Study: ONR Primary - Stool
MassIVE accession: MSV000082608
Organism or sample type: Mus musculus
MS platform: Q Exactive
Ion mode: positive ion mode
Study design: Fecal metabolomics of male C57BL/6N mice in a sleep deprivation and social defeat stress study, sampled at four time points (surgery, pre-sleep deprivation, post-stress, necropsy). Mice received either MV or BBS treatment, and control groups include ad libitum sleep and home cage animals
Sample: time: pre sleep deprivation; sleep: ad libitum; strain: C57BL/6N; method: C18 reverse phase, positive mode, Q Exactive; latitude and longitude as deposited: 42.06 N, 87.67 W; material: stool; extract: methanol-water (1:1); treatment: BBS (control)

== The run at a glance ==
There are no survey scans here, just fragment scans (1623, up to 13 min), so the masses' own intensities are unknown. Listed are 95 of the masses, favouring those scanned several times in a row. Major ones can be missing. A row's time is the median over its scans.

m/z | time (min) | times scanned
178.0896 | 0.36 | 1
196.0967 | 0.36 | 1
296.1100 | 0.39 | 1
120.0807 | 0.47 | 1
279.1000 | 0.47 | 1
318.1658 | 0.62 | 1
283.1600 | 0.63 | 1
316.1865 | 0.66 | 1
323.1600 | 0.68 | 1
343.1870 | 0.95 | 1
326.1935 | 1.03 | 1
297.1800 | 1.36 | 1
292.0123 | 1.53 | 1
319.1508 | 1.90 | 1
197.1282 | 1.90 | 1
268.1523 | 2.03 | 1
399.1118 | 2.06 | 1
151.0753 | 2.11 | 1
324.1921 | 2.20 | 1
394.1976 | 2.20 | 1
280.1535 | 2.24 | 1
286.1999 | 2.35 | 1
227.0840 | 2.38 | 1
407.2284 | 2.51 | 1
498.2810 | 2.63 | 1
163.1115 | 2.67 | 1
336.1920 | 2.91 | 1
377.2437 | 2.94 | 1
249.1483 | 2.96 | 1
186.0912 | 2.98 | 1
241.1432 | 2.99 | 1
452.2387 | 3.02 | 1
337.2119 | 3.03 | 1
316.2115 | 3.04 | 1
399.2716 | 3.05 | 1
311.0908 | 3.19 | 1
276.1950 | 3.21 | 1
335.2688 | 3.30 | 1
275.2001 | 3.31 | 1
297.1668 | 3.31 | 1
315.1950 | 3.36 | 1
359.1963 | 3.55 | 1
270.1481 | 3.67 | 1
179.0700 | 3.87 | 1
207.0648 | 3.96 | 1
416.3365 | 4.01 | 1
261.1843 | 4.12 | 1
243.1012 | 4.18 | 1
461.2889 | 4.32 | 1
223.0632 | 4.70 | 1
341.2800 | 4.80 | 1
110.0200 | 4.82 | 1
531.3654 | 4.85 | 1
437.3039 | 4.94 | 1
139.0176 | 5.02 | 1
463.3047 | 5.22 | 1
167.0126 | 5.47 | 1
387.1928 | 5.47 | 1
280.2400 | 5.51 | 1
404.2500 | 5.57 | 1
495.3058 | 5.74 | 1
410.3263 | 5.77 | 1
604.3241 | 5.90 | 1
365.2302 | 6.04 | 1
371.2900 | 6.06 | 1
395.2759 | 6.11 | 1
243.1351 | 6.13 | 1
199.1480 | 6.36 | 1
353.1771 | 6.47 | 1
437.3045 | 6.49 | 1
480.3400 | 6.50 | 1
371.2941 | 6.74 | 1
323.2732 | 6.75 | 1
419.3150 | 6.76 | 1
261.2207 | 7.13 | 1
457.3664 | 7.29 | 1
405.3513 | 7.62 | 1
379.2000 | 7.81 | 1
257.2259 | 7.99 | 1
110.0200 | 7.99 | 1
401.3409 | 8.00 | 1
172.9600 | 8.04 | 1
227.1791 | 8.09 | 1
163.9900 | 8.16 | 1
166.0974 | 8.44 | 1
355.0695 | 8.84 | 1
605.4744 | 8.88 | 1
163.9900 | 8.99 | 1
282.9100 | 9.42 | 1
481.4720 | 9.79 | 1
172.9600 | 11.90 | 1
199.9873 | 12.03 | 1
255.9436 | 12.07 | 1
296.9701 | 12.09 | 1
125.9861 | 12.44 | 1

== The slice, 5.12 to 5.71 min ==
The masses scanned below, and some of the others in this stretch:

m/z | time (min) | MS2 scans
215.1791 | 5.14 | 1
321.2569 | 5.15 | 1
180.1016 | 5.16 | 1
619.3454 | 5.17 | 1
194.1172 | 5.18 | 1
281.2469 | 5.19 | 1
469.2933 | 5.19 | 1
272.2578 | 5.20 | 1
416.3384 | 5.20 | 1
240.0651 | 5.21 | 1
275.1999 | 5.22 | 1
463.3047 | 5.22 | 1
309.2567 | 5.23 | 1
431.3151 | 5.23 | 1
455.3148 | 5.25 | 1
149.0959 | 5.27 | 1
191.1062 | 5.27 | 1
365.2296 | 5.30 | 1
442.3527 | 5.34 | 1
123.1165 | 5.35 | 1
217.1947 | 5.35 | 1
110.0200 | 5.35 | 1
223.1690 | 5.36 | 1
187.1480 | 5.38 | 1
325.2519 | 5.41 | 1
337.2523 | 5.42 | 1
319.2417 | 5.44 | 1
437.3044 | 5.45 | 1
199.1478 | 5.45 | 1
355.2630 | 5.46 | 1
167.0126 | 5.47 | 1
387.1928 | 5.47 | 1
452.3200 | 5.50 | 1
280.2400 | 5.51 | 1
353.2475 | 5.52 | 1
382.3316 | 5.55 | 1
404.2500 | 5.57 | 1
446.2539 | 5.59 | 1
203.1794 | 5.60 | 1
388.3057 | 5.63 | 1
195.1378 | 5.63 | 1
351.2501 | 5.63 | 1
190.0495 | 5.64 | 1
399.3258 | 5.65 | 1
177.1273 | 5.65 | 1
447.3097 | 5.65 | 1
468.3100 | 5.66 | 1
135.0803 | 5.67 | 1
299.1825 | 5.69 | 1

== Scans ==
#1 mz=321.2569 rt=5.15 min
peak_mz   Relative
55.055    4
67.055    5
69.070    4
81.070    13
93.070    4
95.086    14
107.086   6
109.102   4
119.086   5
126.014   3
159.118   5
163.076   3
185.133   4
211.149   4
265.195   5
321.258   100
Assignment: Best ion formula, uncertain: C24H33+. A better scan would help confirm this. (p = 0.85).
Peak assignments:
  55.055 C4H7+
  67.055 C5H7+
  69.070 C5H9+
  81.070 C6H9+
  93.070 C7H9+
  95.086 C7H11+
  107.086 C8H11+
  109.102 C8H13+
  119.086 C9H11+
  211.149 C16H19+
  265.195 C20H25+
  321.258 C24H33+ (precursor)
Chance of each structure for C24H36O2 [M+H-2H2O]+:
  CC12CCC(O)CC1=CC(O)C1C2CCC2(C)C(C3=CCCC3)CCC12: 0.26
  CC#CC(C)(O)C1CCC2C3CC=C4CC(O)CCC4(C)C3CCC21C: 0.05
  CC12CCC(C3=CCCC3)CC1=CC(O)C1C2CCC2(C)C(O)CCC12: 0.05
  C=CCC1(O)CC2C3CC=C4CC(O)CCC4(C)C3CCC2(C)C1=CC: 0.03
  not listed: 0.61

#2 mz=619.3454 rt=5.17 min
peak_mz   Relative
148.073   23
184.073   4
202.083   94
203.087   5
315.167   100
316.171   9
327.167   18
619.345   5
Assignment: Likely Stercobilinogen, CCC1C(=O)NC(Cc2[nH]c(Cc3[nH]c(CC4NC(=O)C(C)C4CC)c(C)c3CCC(=O)O)c(CCC(=O)O)c2C)C1C (C33H48N4O6, [M+Na]+). (p = 0.77).
Peak assignments:
  148.073 C7H11NNaO+
  202.083 C10H13NNaO2+
  619.345 C33H48N4NaO6+ (precursor)
Chance of each structure for C33H48N4O6 [M+Na]+:
  Stercobilinogen, CCC1C(=O)NC(Cc2[nH]c(Cc3[nH]c(CC4NC(=O)C(C)C4CC)c(C)c3CCC(=O)O)c(CCC(=O)O)c2C)C1C: 0.77
  not listed: 0.23

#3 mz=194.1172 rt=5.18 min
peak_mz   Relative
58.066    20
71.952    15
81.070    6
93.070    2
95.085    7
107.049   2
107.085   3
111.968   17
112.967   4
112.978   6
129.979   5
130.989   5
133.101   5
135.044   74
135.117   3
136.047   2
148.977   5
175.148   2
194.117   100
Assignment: C11H16NO2+; most likely C11H16NO2 as [M]+. No structure assigned. (p = 0.78).
Peak assignments:
  58.066 C3H8N+
  81.070 C6H9+
  95.085 C7H11+
  133.101 C10H13+
  135.044 C8H7O2+
  194.117 C11H16NO2+ (precursor)
Chance of each structure for C11H16NO2 [M]+:
  (4-carboxyphenyl)methyl-trimethylazanium, C[N+](C)(C)Cc1ccc(C(=O)O)cc1: 0.48
  (3-carboxyphenyl)methyl-trimethylazanium, C[N+](C)(C)Cc1cccc(C(=O)O)c1: 0.03
  not listed: 0.49

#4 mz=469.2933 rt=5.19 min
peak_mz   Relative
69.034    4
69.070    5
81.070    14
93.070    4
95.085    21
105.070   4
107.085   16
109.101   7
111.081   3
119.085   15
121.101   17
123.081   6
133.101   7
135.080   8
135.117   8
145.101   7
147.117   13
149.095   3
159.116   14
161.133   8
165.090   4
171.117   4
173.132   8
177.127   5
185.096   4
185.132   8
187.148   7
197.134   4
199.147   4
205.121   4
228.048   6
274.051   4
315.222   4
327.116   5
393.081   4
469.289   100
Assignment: Formula candidates: C29H41O5+ 0.73. If C29H41O5+: assigned ions: 187.148 C14H19+, 185.132 C14H17+, 185.096 C13H13O+, 177.127 C12H17O+, 173.132 C13H17+, 171.117 C13H15+, 161.133 C12H17+, 159.116 C12H15+, 149.095 C10H13O+, 147.117 C11H15+, 145.101 C11H13+, 135.117 C10H15+, 135.080 C9H11O+, 133.101 C10H13+, 123.081 C8H11O+, 121.101 C9H13+, 119.085 C9H11+, 111.081 C7H11O+, 109.101 C8H13+, 107.085 C8H11+, 105.070 C8H9+, 95.085 C7H11+, 93.070 C7H9+, 81.070 C6H9+, 69.070 C5H9+, 69.034 C4H5O+. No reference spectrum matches.

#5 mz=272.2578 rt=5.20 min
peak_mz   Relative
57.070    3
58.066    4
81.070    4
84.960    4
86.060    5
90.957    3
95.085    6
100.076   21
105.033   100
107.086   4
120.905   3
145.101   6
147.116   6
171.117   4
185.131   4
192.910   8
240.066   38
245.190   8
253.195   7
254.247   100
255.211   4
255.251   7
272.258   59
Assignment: C16H34NO2+; most likely C16H33NO2 as [M+H]+. No structure assigned.

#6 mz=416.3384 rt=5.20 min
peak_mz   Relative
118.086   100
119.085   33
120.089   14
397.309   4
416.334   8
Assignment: By mass alone: 119.085 C9H11+, 118.086 C5H12NO2+. No confident formula. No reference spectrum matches.

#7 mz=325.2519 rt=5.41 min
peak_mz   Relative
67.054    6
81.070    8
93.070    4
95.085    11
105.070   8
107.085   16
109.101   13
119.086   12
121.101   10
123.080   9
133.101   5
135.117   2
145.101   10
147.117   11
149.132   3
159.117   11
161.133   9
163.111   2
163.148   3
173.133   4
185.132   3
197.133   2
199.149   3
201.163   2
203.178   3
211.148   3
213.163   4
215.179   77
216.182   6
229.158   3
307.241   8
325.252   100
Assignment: The ion is C23H33O+. (p = 0.99).
Peak assignments:
  67.054 C5H7+
  81.070 C6H9+
  93.070 C7H9+
  95.085 C7H11+
  105.070 C8H9+
  107.085 C8H11+
  109.101 C8H13+
  119.086 C9H11+
  121.101 C9H13+
  123.080 C8H11O+
  133.101 C10H13+
  145.101 C11H13+
  147.117 C11H15+
  159.117 C12H15+
  161.133 C12H17+
  163.148 C12H19+
  173.133 C13H17+
  213.163 C16H21+
  215.179 C16H23+
  307.241 C23H31+
  325.252 C23H33O+ (precursor)

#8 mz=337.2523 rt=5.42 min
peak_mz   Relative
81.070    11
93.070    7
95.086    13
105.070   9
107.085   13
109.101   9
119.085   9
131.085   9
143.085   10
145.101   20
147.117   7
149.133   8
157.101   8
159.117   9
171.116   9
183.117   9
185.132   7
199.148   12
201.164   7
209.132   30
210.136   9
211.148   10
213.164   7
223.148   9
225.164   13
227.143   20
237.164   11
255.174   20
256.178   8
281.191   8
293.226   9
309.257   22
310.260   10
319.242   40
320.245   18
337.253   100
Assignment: The ion is C24H33O+. (p = 0.90).
Peak assignments:
  81.070 C6H9+
  93.070 C7H9+
  95.086 C7H11+
  105.070 C8H9+
  107.085 C8H11+
  109.101 C8H13+
  119.085 C9H11+
  131.085 C10H11+
  143.085 C11H11+
  145.101 C11H13+
  147.117 C11H15+
  149.133 C11H17+
  157.101 C12H13+
  159.117 C12H15+
  171.116 C13H15+
  183.117 C14H15+
  185.132 C14H17+
  199.148 C15H19+
  201.164 C15H21+
  209.132 C16H17+
  211.148 C16H19+
  213.164 C16H21+
  223.148 C17H19+
  225.164 C17H21+
  227.143 C16H19O+
  237.164 C18H21+
  255.174 C18H23O+
  281.191 C20H25O+
  293.226 C22H29+
  309.257 C23H33+
  319.242 C24H31+
  337.253 C24H33O+ (precursor)

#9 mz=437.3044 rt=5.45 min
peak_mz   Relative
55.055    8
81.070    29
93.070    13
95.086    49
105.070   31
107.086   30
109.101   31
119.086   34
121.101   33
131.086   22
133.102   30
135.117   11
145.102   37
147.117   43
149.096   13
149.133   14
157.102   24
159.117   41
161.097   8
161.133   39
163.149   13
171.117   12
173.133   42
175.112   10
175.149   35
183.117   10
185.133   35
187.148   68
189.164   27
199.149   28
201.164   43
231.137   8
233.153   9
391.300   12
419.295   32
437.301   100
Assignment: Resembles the [M+H-H2O]+ spectrum of enoxolone (CC1(C(=O)O)CCC2(C)CCC3(C)C(=CC(=O)C4C5(C)CCC(O)C(C)(C)C5CCC43C)C2C1, m/z 453.3363); the precursor differs by -CH4. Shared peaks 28, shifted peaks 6. Ion formula C29H41O3+. Treat the relationship as a lead only.
Peak assignments:
  55.055 C4H7+
  81.070 C6H9+
  93.070 C7H9+
  95.086 C7H11+
  105.070 C8H9+
  107.086 C8H11+
  109.101 C8H13+
  119.086 C9H11+
  121.101 C9H13+
  131.086 C10H11+
  133.102 C10H13+
  135.117 C10H15+
  145.102 C11H13+
  147.117 C11H15+
  149.096 C10H13O+
  149.133 C11H17+
  157.102 C12H13+
  159.117 C12H15+
  161.097 C11H13O+
  161.133 C12H17+
  171.117 C13H15+
  173.133 C13H17+
  175.112 C12H15O+
  175.149 C13H19+
  183.117 C14H15+
  187.148 C14H19+
  189.164 C14H21+
  201.164 C15H21+
  391.300 C28H39O+
  419.295 C29H39O2+
  437.301 C29H41O3+ (precursor)

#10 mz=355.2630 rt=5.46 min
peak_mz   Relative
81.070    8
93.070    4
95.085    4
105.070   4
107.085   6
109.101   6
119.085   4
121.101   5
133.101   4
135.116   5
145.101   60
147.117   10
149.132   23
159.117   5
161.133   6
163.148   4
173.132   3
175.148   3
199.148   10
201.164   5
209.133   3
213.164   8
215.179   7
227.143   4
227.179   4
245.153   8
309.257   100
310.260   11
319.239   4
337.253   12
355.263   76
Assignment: The ion is C24H35O2+. (p = 1.00).
Peak assignments:
  81.070 C6H9+
  93.070 C7H9+
  95.085 C7H11+
  107.085 C8H11+
  109.101 C8H13+
  119.085 C9H11+
  121.101 C9H13+
  133.101 C10H13+
  135.116 C10H15+
  145.101 C11H13+
  147.117 C11H15+
  149.132 C11H17+
  159.117 C12H15+
  161.133 C12H17+
  163.148 C12H19+
  199.148 C15H19+
  201.164 C15H21+
  213.164 C16H21+
  215.179 C16H23+
  227.179 C17H23+
  245.153 C16H21O2+
  309.257 C23H33+
  337.253 C24H33O+
  355.263 C24H35O2+ (precursor)

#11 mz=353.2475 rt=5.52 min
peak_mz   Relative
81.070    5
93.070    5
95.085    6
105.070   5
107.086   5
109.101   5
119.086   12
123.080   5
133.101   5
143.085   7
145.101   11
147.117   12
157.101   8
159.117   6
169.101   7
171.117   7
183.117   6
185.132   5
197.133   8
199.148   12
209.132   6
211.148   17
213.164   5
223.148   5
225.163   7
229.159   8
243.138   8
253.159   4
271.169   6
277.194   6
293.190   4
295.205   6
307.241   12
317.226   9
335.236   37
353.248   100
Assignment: The ion is C24H33O2+. (p = 1.00). Likely class: Steroids and steroid derivatives.
Peak assignments:
  81.070 C6H9+
  93.070 C7H9+
  95.085 C7H11+
  105.070 C8H9+
  107.086 C8H11+
  109.101 C8H13+
  119.086 C9H11+
  123.080 C8H11O+
  133.101 C10H13+
  143.085 C11H11+
  145.101 C11H13+
  147.117 C11H15+
  157.101 C12H13+
  159.117 C12H15+
  169.101 C13H13+
  171.117 C13H15+
  183.117 C14H15+
  185.132 C14H17+
  197.133 C15H17+
  199.148 C15H19+
  209.132 C16H17+
  211.148 C16H19+
  213.164 C16H21+
  223.148 C17H19+
  225.163 C17H21+
  229.159 C16H21O+
  243.138 C16H19O2+
  253.159 C18H21O+
  271.169 C18H23O2+
  277.194 C21H25+
  293.190 C21H25O+
  295.205 C21H27O+
  307.241 C23H31+
  317.226 C24H29+
  335.236 C24H31O+
  353.248 C24H33O2+ (precursor)

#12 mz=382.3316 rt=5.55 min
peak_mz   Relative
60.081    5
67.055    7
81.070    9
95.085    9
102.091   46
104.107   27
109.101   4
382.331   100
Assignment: The ion is C23H44NO3+. (p = 1.00). Likely class: Fatty Acyls.
Peak assignments:
  60.081 C3H10N+
  67.055 C5H7+
  81.070 C6H9+
  95.085 C7H11+
  102.091 C5H12NO+
  104.107 C5H14NO+
  109.101 C8H13+
  382.331 C23H44NO3+ (precursor)

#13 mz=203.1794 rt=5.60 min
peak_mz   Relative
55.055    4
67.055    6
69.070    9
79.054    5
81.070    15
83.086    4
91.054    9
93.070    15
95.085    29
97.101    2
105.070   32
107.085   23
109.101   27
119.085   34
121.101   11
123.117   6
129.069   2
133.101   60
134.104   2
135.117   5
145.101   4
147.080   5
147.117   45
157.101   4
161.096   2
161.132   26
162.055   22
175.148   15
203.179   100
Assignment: The ion is C15H23+. (p = 1.00).
Peak assignments:
  55.055 C4H7+
  67.055 C5H7+
  69.070 C5H9+
  79.054 C6H7+
  81.070 C6H9+
  83.086 C6H11+
  91.054 C7H7+
  93.070 C7H9+
  95.085 C7H11+
  105.070 C8H9+
  107.085 C8H11+
  109.101 C8H13+
  119.085 C9H11+
  121.101 C9H13+
  123.117 C9H15+
  133.101 C10H13+
  135.117 C10H15+
  145.101 C11H13+
  147.117 C11H15+
  161.132 C12H17+
  175.148 C13H19+
  203.179 C15H23+ (precursor)

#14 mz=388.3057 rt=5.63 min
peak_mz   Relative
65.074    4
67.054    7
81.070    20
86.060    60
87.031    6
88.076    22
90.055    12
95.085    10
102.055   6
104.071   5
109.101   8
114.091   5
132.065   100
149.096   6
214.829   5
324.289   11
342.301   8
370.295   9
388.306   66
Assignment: C21H42NO5+; most likely C21H41NO5 as [M+H]+. No structure assigned. (p = 0.83).
Peak assignments:
  67.054 C5H7+
  81.070 C6H9+
  86.060 C4H8NO+
  88.076 C4H10NO+
  90.055 C3H8NO2+
  95.085 C7H11+
  102.055 C4H8NO2+
  104.071 C4H10NO2+
  109.101 C8H13+
  114.091 C6H12NO+
  132.065 C5H10NO3+
  149.096 C10H13O+
  324.289 C20H38NO2+
  342.301 C20H40NO3+
  370.295 C21H40NO4+
  388.306 C21H42NO5+ (precursor)

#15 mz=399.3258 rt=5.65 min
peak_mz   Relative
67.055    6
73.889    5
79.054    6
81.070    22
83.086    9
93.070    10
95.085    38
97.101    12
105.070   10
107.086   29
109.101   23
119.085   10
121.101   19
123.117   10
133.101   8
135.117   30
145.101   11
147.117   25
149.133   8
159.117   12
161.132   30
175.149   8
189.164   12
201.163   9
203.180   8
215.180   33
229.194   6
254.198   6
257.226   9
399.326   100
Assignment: The ion is C27H43O2+. (p = 1.00).
Peak assignments:
  67.055 C5H7+
  79.054 C6H7+
  81.070 C6H9+
  83.086 C6H11+
  93.070 C7H9+
  95.085 C7H11+
  97.101 C7H13+
  105.070 C8H9+
  107.086 C8H11+
  109.101 C8H13+
  119.085 C9H11+
  121.101 C9H13+
  123.117 C9H15+
  133.101 C10H13+
  135.117 C10H15+
  145.101 C11H13+
  147.117 C11H15+
  149.133 C11H17+
  159.117 C12H15+
  161.132 C12H17+
  189.164 C14H21+
  201.163 C15H21+
  203.180 C15H23+
  215.180 C16H23+
  257.226 C19H29+
  399.326 C27H43O2+ (precursor)

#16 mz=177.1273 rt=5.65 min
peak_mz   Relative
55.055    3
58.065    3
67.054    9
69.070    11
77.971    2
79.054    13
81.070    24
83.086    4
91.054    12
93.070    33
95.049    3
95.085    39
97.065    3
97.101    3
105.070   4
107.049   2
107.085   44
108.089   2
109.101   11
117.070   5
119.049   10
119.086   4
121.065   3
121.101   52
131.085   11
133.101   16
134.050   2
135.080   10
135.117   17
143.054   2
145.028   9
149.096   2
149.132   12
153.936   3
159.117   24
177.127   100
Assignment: The ion is C12H17O+. (p = 1.00).
Peak assignments:
  55.055 C4H7+
  67.054 C5H7+
  69.070 C5H9+
  79.054 C6H7+
  81.070 C6H9+
  83.086 C6H11+
  91.054 C7H7+
  93.070 C7H9+
  95.049 C6H7O+
  95.085 C7H11+
  97.065 C6H9O+
  97.101 C7H13+
  105.070 C8H9+
  107.049 C7H7O+
  107.085 C8H11+
  109.101 C8H13+
  117.070 C9H9+
  119.049 C8H7O+
  119.086 C9H11+
  121.065 C8H9O+
  121.101 C9H13+
  131.085 C10H11+
  133.101 C10H13+
  135.080 C9H11O+
  135.117 C10H15+
  149.096 C10H13O+
  149.132 C11H17+
  159.117 C12H15+
  177.127 C12H17O+ (precursor)

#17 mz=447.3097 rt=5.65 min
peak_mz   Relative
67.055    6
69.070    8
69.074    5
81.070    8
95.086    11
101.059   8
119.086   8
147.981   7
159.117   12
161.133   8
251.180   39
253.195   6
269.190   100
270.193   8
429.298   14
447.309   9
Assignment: The ion is C27H43O5+. (p = 0.96). Likely class: Steroids and steroid derivatives.
Peak assignments:
  67.055 C5H7+
  69.070 C5H9+
  81.070 C6H9+
  95.086 C7H11+
  101.059 C5H9O2+
  119.086 C9H11+
  159.117 C12H15+
  161.133 C12H17+
  253.195 C19H25+
  269.190 C19H25O+
  429.298 C27H41O4+
  447.309 C27H43O5+ (precursor)

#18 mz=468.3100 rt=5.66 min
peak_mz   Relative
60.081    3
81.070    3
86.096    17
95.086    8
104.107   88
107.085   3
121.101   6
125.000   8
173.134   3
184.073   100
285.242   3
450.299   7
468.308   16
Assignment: [M]+ of LPC 14:0, C22H47NO7P; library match, given at the level the spectrum supports. Compound class: lysophosphatidylcholine.
Peak assignments:
  60.081 C3H10N+
  86.096 C5H12N+
  104.107 C5H14NO+
  125.000 C2H6O4P+
  184.073 C5H15NO4P+
  285.242 C17H33O3+
  450.299 C22H45NO6P+
  468.308 C22H47NO7P+ (precursor)

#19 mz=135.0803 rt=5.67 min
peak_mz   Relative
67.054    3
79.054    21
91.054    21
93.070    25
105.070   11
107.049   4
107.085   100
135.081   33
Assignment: The ion is C9H11O+. (p = 1.00).
Peak assignments:
  79.054 C6H7+
  91.054 C7H7+
  93.070 C7H9+
  105.070 C8H9+
  107.085 C8H11+
  135.081 C9H11O+ (precursor)

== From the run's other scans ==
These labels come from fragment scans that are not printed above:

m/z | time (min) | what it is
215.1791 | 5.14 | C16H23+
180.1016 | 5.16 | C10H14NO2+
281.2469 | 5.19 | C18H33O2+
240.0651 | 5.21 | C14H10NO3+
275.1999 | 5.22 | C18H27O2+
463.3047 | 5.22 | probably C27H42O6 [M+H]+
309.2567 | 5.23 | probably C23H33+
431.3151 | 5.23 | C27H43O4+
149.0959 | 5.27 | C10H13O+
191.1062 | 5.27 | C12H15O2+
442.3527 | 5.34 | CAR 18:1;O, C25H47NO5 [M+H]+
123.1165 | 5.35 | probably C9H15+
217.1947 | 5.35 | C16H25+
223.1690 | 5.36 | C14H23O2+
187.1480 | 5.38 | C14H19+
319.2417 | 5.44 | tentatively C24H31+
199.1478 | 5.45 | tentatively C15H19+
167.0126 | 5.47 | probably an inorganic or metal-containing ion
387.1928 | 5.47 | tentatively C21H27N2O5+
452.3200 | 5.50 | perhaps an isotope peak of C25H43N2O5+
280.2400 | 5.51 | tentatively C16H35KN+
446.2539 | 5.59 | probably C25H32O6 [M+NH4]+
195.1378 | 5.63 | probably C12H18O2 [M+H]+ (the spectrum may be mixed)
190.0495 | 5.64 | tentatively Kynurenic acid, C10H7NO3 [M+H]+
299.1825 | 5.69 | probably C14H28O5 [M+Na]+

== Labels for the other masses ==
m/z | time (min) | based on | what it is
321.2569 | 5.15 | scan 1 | tentatively C24H33+
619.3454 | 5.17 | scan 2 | likely Stercobilinogen, C33H48N4O6 [M+Na]+
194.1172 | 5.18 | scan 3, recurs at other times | probably C11H16NO2 [M]+ (perhaps background, or a peak's tail)
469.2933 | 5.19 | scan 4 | unknown
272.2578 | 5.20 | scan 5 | probably C16H33NO2 [M+H]+
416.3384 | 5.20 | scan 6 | unknown
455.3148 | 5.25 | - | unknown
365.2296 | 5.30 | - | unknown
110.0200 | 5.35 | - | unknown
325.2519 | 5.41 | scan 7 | C23H33O+
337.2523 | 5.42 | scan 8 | C24H33O+
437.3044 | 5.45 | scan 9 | C29H41O3+
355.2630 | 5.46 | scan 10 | C24H35O2+
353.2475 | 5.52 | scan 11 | C24H33O2+
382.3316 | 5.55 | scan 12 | C23H44NO3+
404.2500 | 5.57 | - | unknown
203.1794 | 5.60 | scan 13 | C15H23+
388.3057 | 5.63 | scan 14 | probably C21H41NO5 [M+H]+
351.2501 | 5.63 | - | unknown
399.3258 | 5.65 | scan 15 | C27H43O2+
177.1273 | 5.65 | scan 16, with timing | probably [M+H-H2O]+ of the molecule that gives 195.1378 (C12H18O2)
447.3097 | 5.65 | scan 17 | C27H43O5+
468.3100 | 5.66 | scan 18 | putatively LPC 14:0, C22H47NO7P [M]+
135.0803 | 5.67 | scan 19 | C9H11O+

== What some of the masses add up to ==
- At 5.63 min, 2 masses probably come from one molecule, C12H18O2: 195.1378 [M+H]+ and 177.1273 [M+H-H2O]+.